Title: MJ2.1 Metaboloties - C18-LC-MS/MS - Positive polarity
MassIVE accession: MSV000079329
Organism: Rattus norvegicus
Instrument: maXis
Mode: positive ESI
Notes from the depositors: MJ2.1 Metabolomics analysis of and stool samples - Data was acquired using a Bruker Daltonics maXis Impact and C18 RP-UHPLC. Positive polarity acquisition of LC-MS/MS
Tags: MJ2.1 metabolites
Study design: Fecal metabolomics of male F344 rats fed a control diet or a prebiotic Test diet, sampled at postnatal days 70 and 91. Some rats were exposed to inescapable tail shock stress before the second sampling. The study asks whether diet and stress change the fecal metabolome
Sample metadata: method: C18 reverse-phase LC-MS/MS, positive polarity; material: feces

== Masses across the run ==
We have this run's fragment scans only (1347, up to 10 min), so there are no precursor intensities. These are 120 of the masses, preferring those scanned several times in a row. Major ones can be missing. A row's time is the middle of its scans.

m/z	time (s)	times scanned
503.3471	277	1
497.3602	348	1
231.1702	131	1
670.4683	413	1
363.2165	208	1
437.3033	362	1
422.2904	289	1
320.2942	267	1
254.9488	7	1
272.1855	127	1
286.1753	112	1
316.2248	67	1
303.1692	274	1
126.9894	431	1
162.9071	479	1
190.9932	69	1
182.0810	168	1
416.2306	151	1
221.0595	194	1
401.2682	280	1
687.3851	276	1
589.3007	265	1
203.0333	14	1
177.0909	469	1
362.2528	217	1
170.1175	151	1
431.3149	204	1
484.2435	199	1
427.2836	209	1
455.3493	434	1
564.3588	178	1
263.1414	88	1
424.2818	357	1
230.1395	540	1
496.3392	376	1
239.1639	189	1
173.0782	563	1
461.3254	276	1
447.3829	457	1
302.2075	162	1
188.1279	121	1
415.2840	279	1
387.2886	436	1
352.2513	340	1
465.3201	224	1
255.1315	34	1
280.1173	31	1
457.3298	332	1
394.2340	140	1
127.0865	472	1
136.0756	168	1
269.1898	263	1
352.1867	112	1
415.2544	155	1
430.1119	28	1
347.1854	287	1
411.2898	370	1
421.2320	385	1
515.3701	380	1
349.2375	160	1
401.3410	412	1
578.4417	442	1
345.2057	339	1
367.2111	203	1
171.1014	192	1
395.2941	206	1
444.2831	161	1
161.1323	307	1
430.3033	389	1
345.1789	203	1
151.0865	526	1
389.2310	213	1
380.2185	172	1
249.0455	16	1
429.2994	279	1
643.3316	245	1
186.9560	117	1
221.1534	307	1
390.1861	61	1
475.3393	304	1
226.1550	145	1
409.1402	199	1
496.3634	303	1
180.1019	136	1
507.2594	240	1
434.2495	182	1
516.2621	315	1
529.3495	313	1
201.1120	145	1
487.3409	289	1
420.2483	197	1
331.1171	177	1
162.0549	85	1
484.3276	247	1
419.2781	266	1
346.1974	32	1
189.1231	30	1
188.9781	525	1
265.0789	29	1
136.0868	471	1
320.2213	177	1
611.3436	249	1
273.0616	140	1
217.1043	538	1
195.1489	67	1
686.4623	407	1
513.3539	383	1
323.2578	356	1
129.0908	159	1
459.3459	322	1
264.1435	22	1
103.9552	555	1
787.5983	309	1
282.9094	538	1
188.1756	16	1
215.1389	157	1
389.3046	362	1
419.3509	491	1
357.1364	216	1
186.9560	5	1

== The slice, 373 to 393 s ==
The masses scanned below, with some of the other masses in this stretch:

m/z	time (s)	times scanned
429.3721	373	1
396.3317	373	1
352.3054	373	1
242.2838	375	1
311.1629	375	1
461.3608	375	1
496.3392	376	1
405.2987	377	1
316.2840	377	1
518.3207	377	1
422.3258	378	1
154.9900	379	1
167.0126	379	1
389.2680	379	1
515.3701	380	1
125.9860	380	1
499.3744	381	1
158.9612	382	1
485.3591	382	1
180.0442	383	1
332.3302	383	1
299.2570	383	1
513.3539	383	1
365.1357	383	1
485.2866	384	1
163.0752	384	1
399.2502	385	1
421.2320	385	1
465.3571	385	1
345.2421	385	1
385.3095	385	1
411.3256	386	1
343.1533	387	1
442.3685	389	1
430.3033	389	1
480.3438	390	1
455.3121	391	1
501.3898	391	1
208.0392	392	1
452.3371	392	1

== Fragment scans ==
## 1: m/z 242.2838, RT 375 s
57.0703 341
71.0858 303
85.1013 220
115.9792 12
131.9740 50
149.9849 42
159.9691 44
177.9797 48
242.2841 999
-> Composition C16H36N+; not identified further. Class: Organonitrogen compounds.
Assigned peaks: 57.0703: C4H9+ | 71.0858: C5H11+ | 85.1013: C6H13+ | 242.2841: C16H36N+ precursor

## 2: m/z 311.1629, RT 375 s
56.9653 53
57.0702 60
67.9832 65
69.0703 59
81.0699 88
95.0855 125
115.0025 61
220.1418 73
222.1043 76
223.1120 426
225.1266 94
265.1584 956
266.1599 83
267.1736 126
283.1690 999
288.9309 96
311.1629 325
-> Composition C20H23O3+; not identified further.
Assigned peaks: 57.0702: C4H9+ | 69.0703: C5H9+ | 81.0699: C6H9+ | 95.0855: C7H11+ | 223.1120: C16H15O+ (C4H8O2 lost) | 225.1266: C16H17O+ (C4H6O2 lost) | 265.1584: C19H21O+ (CH2O2 lost) | 267.1736: C19H23O+ (CO2 lost) | 283.1690: C19H23O2+ (CO lost) | 311.1629: C20H23O3+ precursor

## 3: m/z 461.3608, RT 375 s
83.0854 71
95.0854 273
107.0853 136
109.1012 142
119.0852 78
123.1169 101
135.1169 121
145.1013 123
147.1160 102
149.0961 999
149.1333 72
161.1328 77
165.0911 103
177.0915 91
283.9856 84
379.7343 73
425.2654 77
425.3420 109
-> Best ion formula, uncertain: C29H49O4+.
Possible structures for C29H48O4 [M+H]+ (probability): Lexacalcitol, C=C1C(=CC=C2CCCC3(C)C2CCC3C(C)OCCCC(O)(CC)CC)CC(O)CC1O: 0.25 | CC1(C)CCC2(CCC3(C)C(=CCC4C5(C)CC(O)C(O)C(CO)(CO)C5CCC43C)C2)C1: 0.06 | something else: 0.69
Assigned peaks: 83.0854: C6H11+ | 95.0854: C7H11+ | 107.0853: C8H11+ | 109.1012: C8H13+ | 119.0852: C9H11+ | 123.1169: C9H15+ | 135.1169: C10H15+ | 145.1013: C11H13+ | 147.1160: C11H15+ | 149.0961: C10H13O+ | 149.1333: C11H17+ | 161.1328: C12H17+ | 165.0911: C10H13O2+ | 177.0915: C11H13O2+ | 425.3420: C29H45O2+ (2 H2O lost)

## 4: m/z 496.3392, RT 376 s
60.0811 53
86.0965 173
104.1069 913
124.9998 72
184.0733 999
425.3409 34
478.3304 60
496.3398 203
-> LPC 16:0, C24H50NO7P, [M+H]+; lysophosphatidylcholine by its class-specific fragments.
Assigned peaks: 60.0811: C3H10N+ | 86.0965: C5H12N+ | 104.1069: C5H14NO+ | 124.9998: C2H6O4P+ | 184.0733: C5H15NO4P+ | 478.3304: C24H49NO6P+ (H2O lost) | 496.3398: C24H51NO7P+ precursor

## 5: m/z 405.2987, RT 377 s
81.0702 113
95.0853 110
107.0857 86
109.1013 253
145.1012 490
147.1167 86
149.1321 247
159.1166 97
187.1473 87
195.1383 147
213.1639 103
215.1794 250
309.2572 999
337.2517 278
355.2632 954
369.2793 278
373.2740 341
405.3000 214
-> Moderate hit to methyl (3alpha)-3-hydroxy-12-oxocholan-24-oate, COC(=O)CCC(C)C1CCC2C3CCC4CC(O)CCC4(C)C3CC(=O)C12C; C25H40O4 as [M+H]+. The formula is firmer than the structure. Belongs to Lipids and lipid-like molecules / Steroids and steroid derivatives.
Assigned peaks: 81.0702: C6H9+ | 95.0853: C7H11+ | 107.0857: C8H11+ | 109.1013: C8H13+ | 145.1012: C11H13+ | 147.1167: C11H15+ | 149.1321: C11H17+ | 159.1166: C12H15+ | 187.1473: C14H19+ | 213.1639: C16H21+ | 215.1794: C16H23+ | 309.2572: C23H33+ | 337.2517: C24H33O+ | 355.2632: C24H35O2+ | 369.2793: C25H37O2+ (2 H2O lost) | 373.2740: C24H37O3+ (CH4O lost) | 405.3000: C25H41O4+ precursor

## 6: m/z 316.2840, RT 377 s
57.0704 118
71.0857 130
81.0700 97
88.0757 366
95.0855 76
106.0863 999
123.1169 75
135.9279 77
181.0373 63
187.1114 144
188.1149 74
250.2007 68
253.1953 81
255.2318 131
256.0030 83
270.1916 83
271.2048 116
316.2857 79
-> Best ion formula, uncertain: C18H38NO3+. The call may need more than this one scan.
Possible structures for C18H37NO3 [M+H]+ (probability): N-[2-(2-hydroxyethoxy)ethyl]tetradecanamide, CCCCCCCCCCCCCC(=O)NCCOCCO: 0.49 | something else: 0.51
Assigned peaks: 57.0704: C4H9+ | 71.0857: C5H11+ | 81.0700: C6H9+ | 88.0757: C4H10NO+ | 95.0855: C7H11+ | 106.0863: C4H12NO2+ | 123.1169: C9H15+ | 255.2318: C16H31O2+ (C2H7NO lost) | 316.2857: C18H38NO3+ precursor

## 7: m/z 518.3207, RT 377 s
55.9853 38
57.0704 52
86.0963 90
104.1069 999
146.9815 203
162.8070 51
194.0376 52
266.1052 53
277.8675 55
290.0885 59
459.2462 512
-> Comes out with scan 4, and together they fit one molecule, C24H50NO7P, as [M+H]+ there and [M+Na]+ here. Likely the lipid LPC 16:0 (C24H50NO7P, [M+Na]+).
Assigned peaks: 57.0704: C4H9+ | 86.0963: C5H12N+ | 104.1069: C5H14NO+ | 146.9815: C2H5NaO4P+ | 459.2462: C21H41NaO7P+ (C3H9N lost)

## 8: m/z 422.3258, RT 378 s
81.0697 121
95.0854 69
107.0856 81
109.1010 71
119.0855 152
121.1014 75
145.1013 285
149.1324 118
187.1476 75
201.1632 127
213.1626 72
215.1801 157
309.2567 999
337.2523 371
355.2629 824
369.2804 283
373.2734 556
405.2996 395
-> Elutes with scan 5, and together they fit one molecule, C25H40O4, as [M+H]+ there and [M+NH4]+ here. That would make the ion C25H44NO4+.
Assigned peaks: 81.0697: C6H9+ | 95.0854: C7H11+ | 107.0856: C8H11+ | 109.1010: C8H13+ | 119.0855: C9H11+ | 121.1014: C9H13+ | 145.1013: C11H13+ | 149.1324: C11H17+ | 187.1476: C14H19+ | 201.1632: C15H21+ | 213.1626: C16H21+ | 215.1801: C16H23+ | 309.2567: C23H33+ | 337.2523: C24H33O+ | 355.2629: C24H35O2+ | 369.2804: C25H37O2+ (2 H2O + NH3 lost) | 373.2734: C24H37O3+ | 405.2996: C25H41O4+ (NH3 lost)

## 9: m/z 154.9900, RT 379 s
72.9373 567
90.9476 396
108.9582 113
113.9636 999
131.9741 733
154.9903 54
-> Likely inorganic or metal-containing ion.

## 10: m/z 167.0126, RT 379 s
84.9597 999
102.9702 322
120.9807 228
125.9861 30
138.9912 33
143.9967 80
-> Likely inorganic or metal-containing ion.

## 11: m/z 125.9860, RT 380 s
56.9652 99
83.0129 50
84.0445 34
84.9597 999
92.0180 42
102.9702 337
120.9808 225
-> Probably not a sample metabolite as such: calcium adduct ion, CaC3H4NO2+.

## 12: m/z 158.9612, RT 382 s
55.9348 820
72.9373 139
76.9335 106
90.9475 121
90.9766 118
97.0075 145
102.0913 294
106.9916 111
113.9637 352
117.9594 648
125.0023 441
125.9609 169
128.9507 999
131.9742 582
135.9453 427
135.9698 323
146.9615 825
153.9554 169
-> Likely inorganic or metal-containing ion.

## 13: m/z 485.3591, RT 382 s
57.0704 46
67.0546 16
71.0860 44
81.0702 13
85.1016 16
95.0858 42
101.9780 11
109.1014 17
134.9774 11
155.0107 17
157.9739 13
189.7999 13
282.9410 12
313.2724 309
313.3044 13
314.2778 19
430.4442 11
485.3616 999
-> Small ions: 109.1014 C8H13+, 95.0858 C7H11+, 85.1016 C6H13+, 71.0860 C5H11+, 67.0546 C5H7+, 57.0704 C4H9+. Tentative formulas, best first: C29H50NaO4+ 0.13; C26H49N2O6+ 0.09. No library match.

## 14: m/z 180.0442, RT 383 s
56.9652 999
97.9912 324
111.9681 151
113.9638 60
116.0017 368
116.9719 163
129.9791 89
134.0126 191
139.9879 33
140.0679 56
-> Probably not a sample metabolite as such: calcium adduct ion, CaC6H10N3O+.

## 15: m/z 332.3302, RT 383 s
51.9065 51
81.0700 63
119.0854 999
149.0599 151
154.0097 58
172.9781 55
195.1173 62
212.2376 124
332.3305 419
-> [M]+ of C23H42N; a weak lead is dodecyl-[(4-ethylphenyl)methyl]-dimethylazanium, CCCCCCCCCCCC[N+](C)(C)Cc1ccc(CC)cc1 or something close to it. Class: Benzene and substituted derivatives.
Assigned peaks: 81.0700: C6H9+ | 119.0854: C9H11+ | 212.2376: C14H30N+ | 332.3305: C23H42N+ precursor

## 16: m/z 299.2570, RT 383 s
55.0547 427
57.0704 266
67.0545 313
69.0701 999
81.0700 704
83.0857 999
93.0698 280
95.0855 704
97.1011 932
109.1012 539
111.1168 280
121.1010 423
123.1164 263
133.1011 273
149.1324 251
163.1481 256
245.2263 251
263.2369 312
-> Composition C18H35O3+; not identified further.
Assigned peaks: 55.0547: C4H7+ | 57.0704: C4H9+ | 67.0545: C5H7+ | 69.0701: C5H9+ | 81.0700: C6H9+ | 83.0857: C6H11+ | 93.0698: C7H9+ | 95.0855: C7H11+ | 97.1011: C7H13+ | 109.1012: C8H13+ | 111.1168: C8H15+ | 121.1010: C9H13+ | 123.1164: C9H15+ | 133.1011: C10H13+ | 149.1324: C11H17+ | 163.1481: C12H19+ | 245.2263: C18H29+ (3 H2O lost) | 263.2369: C18H31O+ (2 H2O lost)

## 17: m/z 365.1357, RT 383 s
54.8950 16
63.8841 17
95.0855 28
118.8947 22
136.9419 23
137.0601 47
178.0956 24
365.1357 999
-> Best ion formula, uncertain: C20H22NaO5+.
Possible structures for C20H22O5 [M+Na]+ (probability): COc1ccc(CC2COC(=O)C2Cc2cccc(O)c2)cc1OC: 0.09 | COc1ccc(CC2COC(=O)C2Cc2ccc(O)cc2)cc1OC: 0.03 | something else: 0.88
Assigned peaks: 95.0855: C7H11+ | 137.0601: C8H9O2+ | 365.1357: C20H22NaO5+ precursor

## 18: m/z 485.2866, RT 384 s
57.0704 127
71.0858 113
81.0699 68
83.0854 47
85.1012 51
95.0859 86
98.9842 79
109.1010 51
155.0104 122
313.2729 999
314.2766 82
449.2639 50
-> C22H45O9P, [M+H]+: LPG 16:0 or an isomer (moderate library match). (lysophosphatidylglycerol).
Assigned peaks: 109.1010: C8H13+ | 155.0104: C3H8O5P+ | 313.2729: C19H37O3+ | 449.2639: C22H42O7P+ (2 H2O lost)

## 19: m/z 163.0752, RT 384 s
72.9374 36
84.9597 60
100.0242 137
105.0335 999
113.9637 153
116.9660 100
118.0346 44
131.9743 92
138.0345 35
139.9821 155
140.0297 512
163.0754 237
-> Composition C10H11O2+; not identified further. Possibly formed in the source.
Assigned peaks: 105.0335: C7H5O+ (C3H6O lost) | 163.0754: C10H11O2+ precursor

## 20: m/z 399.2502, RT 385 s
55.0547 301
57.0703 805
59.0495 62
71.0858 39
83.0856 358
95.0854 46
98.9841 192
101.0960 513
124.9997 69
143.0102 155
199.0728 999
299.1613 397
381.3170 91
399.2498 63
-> C18H39O7P, seen as [M+H]+; assigned to Tri(butoxyethyl)phosphate, CCCCOCCOP(=O)(OCCOCCCC)OCCOCCCC. Class: Organic phosphoric acids and derivatives.
Possible structures for C18H39O7P [M+H]+ (probability): Tri(butoxyethyl)phosphate, CCCCOCCOP(=O)(OCCOCCCC)OCCOCCCC: 0.97 | something else: 0.03
Assigned peaks: 55.0547: C4H7+ | 57.0703: C4H9+ from *CCCC | 59.0495: C3H7O+ | 83.0856: C6H11+ | 95.0854: C7H11+ | 98.9841: H4O4P+ | 101.0960: C6H13O+ from *CCOCCCC | 124.9997: C2H6O4P+ | 143.0102: C2H8O5P+ | 199.0728: C6H16O5P+ | 299.1613: C12H28O6P+ from *OP(=O)(OCCOCCCC)OCCOCCCC | 399.2498: C18H40O7P+ precursor

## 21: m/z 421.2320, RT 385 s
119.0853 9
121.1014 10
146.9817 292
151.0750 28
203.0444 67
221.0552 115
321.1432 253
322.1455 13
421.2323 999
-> Elutes with scan 20, and the two masses fit one molecule, C18H39O7P, as [M+H]+ there and [M+Na]+ here. The ion is then C18H39NaO7P+.
Possible structures for C18H39O7P [M+Na]+ (probability): Tri(butoxyethyl)phosphate, CCCCOCCOP(=O)(OCCOCCCC)OCCOCCCC: 0.17 | something else: 0.83
Assigned peaks: 146.9817: C2H5NaO4P+ | 151.0750: C9H11O2+ | 203.0444: C6H13NaO4P+ | 221.0552: C6H15NaO5P+ | 321.1432: C12H27NaO6P+ | 421.2323: C18H39NaO7P+ precursor

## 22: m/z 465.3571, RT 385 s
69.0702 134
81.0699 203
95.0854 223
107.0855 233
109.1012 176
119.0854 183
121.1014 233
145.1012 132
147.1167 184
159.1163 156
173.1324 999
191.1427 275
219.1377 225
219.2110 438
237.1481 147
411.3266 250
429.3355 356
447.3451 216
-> Composition C28H49O5+; not identified further.
Assigned peaks: 69.0702: C5H9+ | 81.0699: C6H9+ | 95.0854: C7H11+ | 107.0855: C8H11+ | 109.1012: C8H13+ | 119.0854: C9H11+ | 121.1014: C9H13+ | 145.1012: C11H13+ | 147.1167: C11H15+ | 159.1163: C12H15+ | 173.1324: C13H17+ | 191.1427: C13H19O+ | 219.1377: C14H19O2+ | 219.2110: C16H27+ | 237.1481: C14H21O3+ | 411.3266: C28H43O2+ (3 H2O lost) | 429.3355: C28H45O3+ (2 H2O lost) | 447.3451: C28H47O4+ (H2O lost)

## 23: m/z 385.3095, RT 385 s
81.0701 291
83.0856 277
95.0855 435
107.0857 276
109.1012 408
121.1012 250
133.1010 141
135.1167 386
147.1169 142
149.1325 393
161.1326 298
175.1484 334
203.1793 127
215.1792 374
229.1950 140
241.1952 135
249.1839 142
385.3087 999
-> Composition C26H41O2+; not identified further. Class: Steroids and steroid derivatives.
Assigned peaks: 81.0701: C6H9+ | 83.0856: C6H11+ | 95.0855: C7H11+ | 107.0857: C8H11+ | 109.1012: C8H13+ | 121.1012: C9H13+ | 133.1010: C10H13+ | 135.1167: C10H15+ | 147.1169: C11H15+ | 149.1325: C11H17+ | 161.1326: C12H17+ | 175.1484: C13H19+ | 203.1793: C15H23+ | 215.1792: C16H23+ | 229.1950: C17H25+ | 241.1952: C18H25+ | 249.1839: C16H25O2+ | 385.3087: C26H41O2+ precursor

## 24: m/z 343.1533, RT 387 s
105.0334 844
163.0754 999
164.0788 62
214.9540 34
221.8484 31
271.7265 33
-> [M+H]+ of C20H22O5; best candidate, uncertain: Di(propylene glycol) dibenzoate, CC(COCC(C)OC(=O)c1ccccc1)OC(=O)c1ccccc1. Class: Benzene and substituted derivatives.
Possible structures for C20H22O5 [M+H]+ (probability): Di(propylene glycol) dibenzoate, CC(COCC(C)OC(=O)c1ccccc1)OC(=O)c1ccccc1: 0.61 | 2-(2-benzoyloxypropoxy)propyl benzoate, CC(COC(=O)c1ccccc1)OCC(C)OC(=O)c1ccccc1: 0.11 | 3-(3-benzoyloxypropoxy)propyl benzoate, O=C(OCCCOCCCOC(=O)c1ccccc1)c1ccccc1: 0.10 | 2-(1-benzoyloxypropan-2-yloxy)propyl benzoate, CC(COC(=O)c1ccccc1)OC(C)COC(=O)c1ccccc1: 0.09 | something else: 0.09
Assigned peaks: 105.0334: C7H5O+ | 163.0754: C10H11O2+

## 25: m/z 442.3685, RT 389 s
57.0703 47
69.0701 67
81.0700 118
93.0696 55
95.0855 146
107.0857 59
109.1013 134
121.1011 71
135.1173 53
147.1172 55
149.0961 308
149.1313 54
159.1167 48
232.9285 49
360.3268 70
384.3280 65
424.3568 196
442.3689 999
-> Best ion formula, uncertain: C29H48NO2+.
Possible structures for C29H47NO2 [M+H]+ (probability): CC1CCC2(C)CCC3(C)C(=CC(=O)C4C5(C)CCC(O)C(C)(N)C5CCC43C)C2C1C: 0.12 | something else: 0.88
Assigned peaks: 57.0703: C4H9+ | 69.0701: C5H9+ | 81.0700: C6H9+ | 93.0696: C7H9+ | 95.0855: C7H11+ | 107.0857: C8H11+ | 109.1013: C8H13+ | 121.1011: C9H13+ | 135.1173: C10H15+ | 147.1172: C11H15+ | 149.0961: C10H13O+ | 159.1167: C12H15+ | 360.3268: C24H42NO+ (C5H6O lost) | 384.3280: C26H42NO+ (C3H6O lost) | 424.3568: C29H46NO+ (H2O lost) | 442.3689: C29H48NO2+ precursor

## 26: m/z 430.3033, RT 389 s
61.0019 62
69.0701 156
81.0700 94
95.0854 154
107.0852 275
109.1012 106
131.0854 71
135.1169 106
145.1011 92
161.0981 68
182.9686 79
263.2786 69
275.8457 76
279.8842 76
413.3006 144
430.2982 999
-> Small ions: 145.1011 C11H13+, 135.1169 C10H15+, 131.0854 C10H11+, 109.1012 C8H13+, 107.0852 C8H11+, 95.0854 C7H11+, 81.0700 C6H9+, 69.0701 C5H9+. Formula: undetermined. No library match.

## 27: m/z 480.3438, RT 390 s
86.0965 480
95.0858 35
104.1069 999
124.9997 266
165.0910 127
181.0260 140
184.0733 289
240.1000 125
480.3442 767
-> Composition C24H51NO6P+; not identified further. Class: Glycerophospholipids.
Assigned peaks: 86.0965: C5H12N+ | 104.1069: C5H14NO+ | 124.9997: C2H6O4P+ | 165.0910: C10H13O2+ | 181.0260: C5H10O5P+ | 184.0733: C5H15NO4P+ | 240.1000: C8H19NO5P+ | 480.3442: C24H51NO6P+ precursor

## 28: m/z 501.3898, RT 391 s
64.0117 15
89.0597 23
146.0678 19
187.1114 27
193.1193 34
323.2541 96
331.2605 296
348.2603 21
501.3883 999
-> Tentative formulas, best first: C27H53N2O6+ 0.56. If C27H53N2O6+: fragment formulas: 331.2605 C17H35N2O4+, 323.2541 C15H35N2O5+, 187.1114 C13H15O+. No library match.

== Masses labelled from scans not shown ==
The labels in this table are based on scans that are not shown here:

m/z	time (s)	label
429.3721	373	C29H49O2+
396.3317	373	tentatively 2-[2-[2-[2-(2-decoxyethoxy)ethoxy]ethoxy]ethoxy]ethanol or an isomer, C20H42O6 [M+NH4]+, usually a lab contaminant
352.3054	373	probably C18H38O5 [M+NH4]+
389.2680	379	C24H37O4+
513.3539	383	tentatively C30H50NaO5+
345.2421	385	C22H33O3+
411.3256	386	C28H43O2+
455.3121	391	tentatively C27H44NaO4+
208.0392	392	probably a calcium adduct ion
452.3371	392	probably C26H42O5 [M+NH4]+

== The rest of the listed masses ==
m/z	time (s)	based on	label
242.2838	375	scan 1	C16H36N+
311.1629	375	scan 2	C20H23O3+
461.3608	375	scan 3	tentatively C29H49O4+
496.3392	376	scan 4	LPC 16:0, C24H50NO7P [M+H]+
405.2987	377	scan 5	tentatively methyl (3alpha)-3-hydroxy-12-oxocholan-24-oate or an isomer, C25H40O4 [M+H]+
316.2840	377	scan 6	tentatively C18H38NO3+
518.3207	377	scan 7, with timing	probably [M+Na]+ of the molecule that gives 496.3392 (LPC 16:0)
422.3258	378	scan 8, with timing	probably [M+NH4]+ of the molecule that gives 405.2987 (C25H40O4)
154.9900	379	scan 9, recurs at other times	probably an inorganic or metal-containing ion (perhaps background, or a peak's tail)
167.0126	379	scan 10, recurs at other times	probably an inorganic or metal-containing ion (perhaps background, or a peak's tail)
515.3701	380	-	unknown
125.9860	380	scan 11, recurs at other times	probably a calcium adduct ion (perhaps background, or a peak's tail)
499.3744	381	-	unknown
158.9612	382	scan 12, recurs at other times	probably an inorganic or metal-containing ion (perhaps background, or a peak's tail)
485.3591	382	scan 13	unknown
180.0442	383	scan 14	probably a calcium adduct ion
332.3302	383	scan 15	tentatively dodecyl-[(4-ethylphenyl)methyl]-dimethylazanium or an isomer, C23H42N [M]+, usually a lab contaminant
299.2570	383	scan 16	C18H35O3+
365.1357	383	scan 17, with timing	probably [M+Na]+ of the molecule that gives 343.1533 (tentatively Di(propylene glycol) dibenzoate), usually a lab contaminant
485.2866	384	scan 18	tentatively LPG 16:0 or an isomer, C22H45O9P [M+H]+
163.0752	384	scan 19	C10H11O2+
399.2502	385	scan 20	Tri(butoxyethyl)phosphate, C18H39O7P [M+H]+, usually a lab contaminant
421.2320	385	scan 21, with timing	probably [M+Na]+ of the molecule that gives 399.2502 (Tri(butoxyethyl)phosphate), usually a lab contaminant
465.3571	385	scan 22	C28H49O5+
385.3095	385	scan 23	C26H41O2+
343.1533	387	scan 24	tentatively Di(propylene glycol) dibenzoate, C20H22O5 [M+H]+, usually a lab contaminant
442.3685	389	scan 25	tentatively C29H48NO2+
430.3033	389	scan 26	unknown
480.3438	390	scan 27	C24H51NO6P+
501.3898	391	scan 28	unknown

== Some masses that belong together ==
- At 376 s, 2 masses probably come from one molecule, LPC 16:0 (C24H50NO7P): 496.3392 [M+H]+ and 518.3207 [M+Na]+.
- At 377 s, 2 masses probably come from one molecule, tentatively methyl (3alpha)-3-hydroxy-12-oxocholan-24-oate or an isomer (C25H40O4): 405.2987 [M+H]+ and 422.3258 [M+NH4]+.
- At 385 s, 2 masses probably come from one molecule, Tri(butoxyethyl)phosphate (C18H39O7P), usually a lab contaminant: 399.2502 [M+H]+ and 421.2320 [M+Na]+.
- At 387 s, 2 masses probably come from one molecule, tentatively Di(propylene glycol) dibenzoate (C20H22O5), usually a lab contaminant: 343.1533 [M+H]+ and 365.1357 [M+Na]+.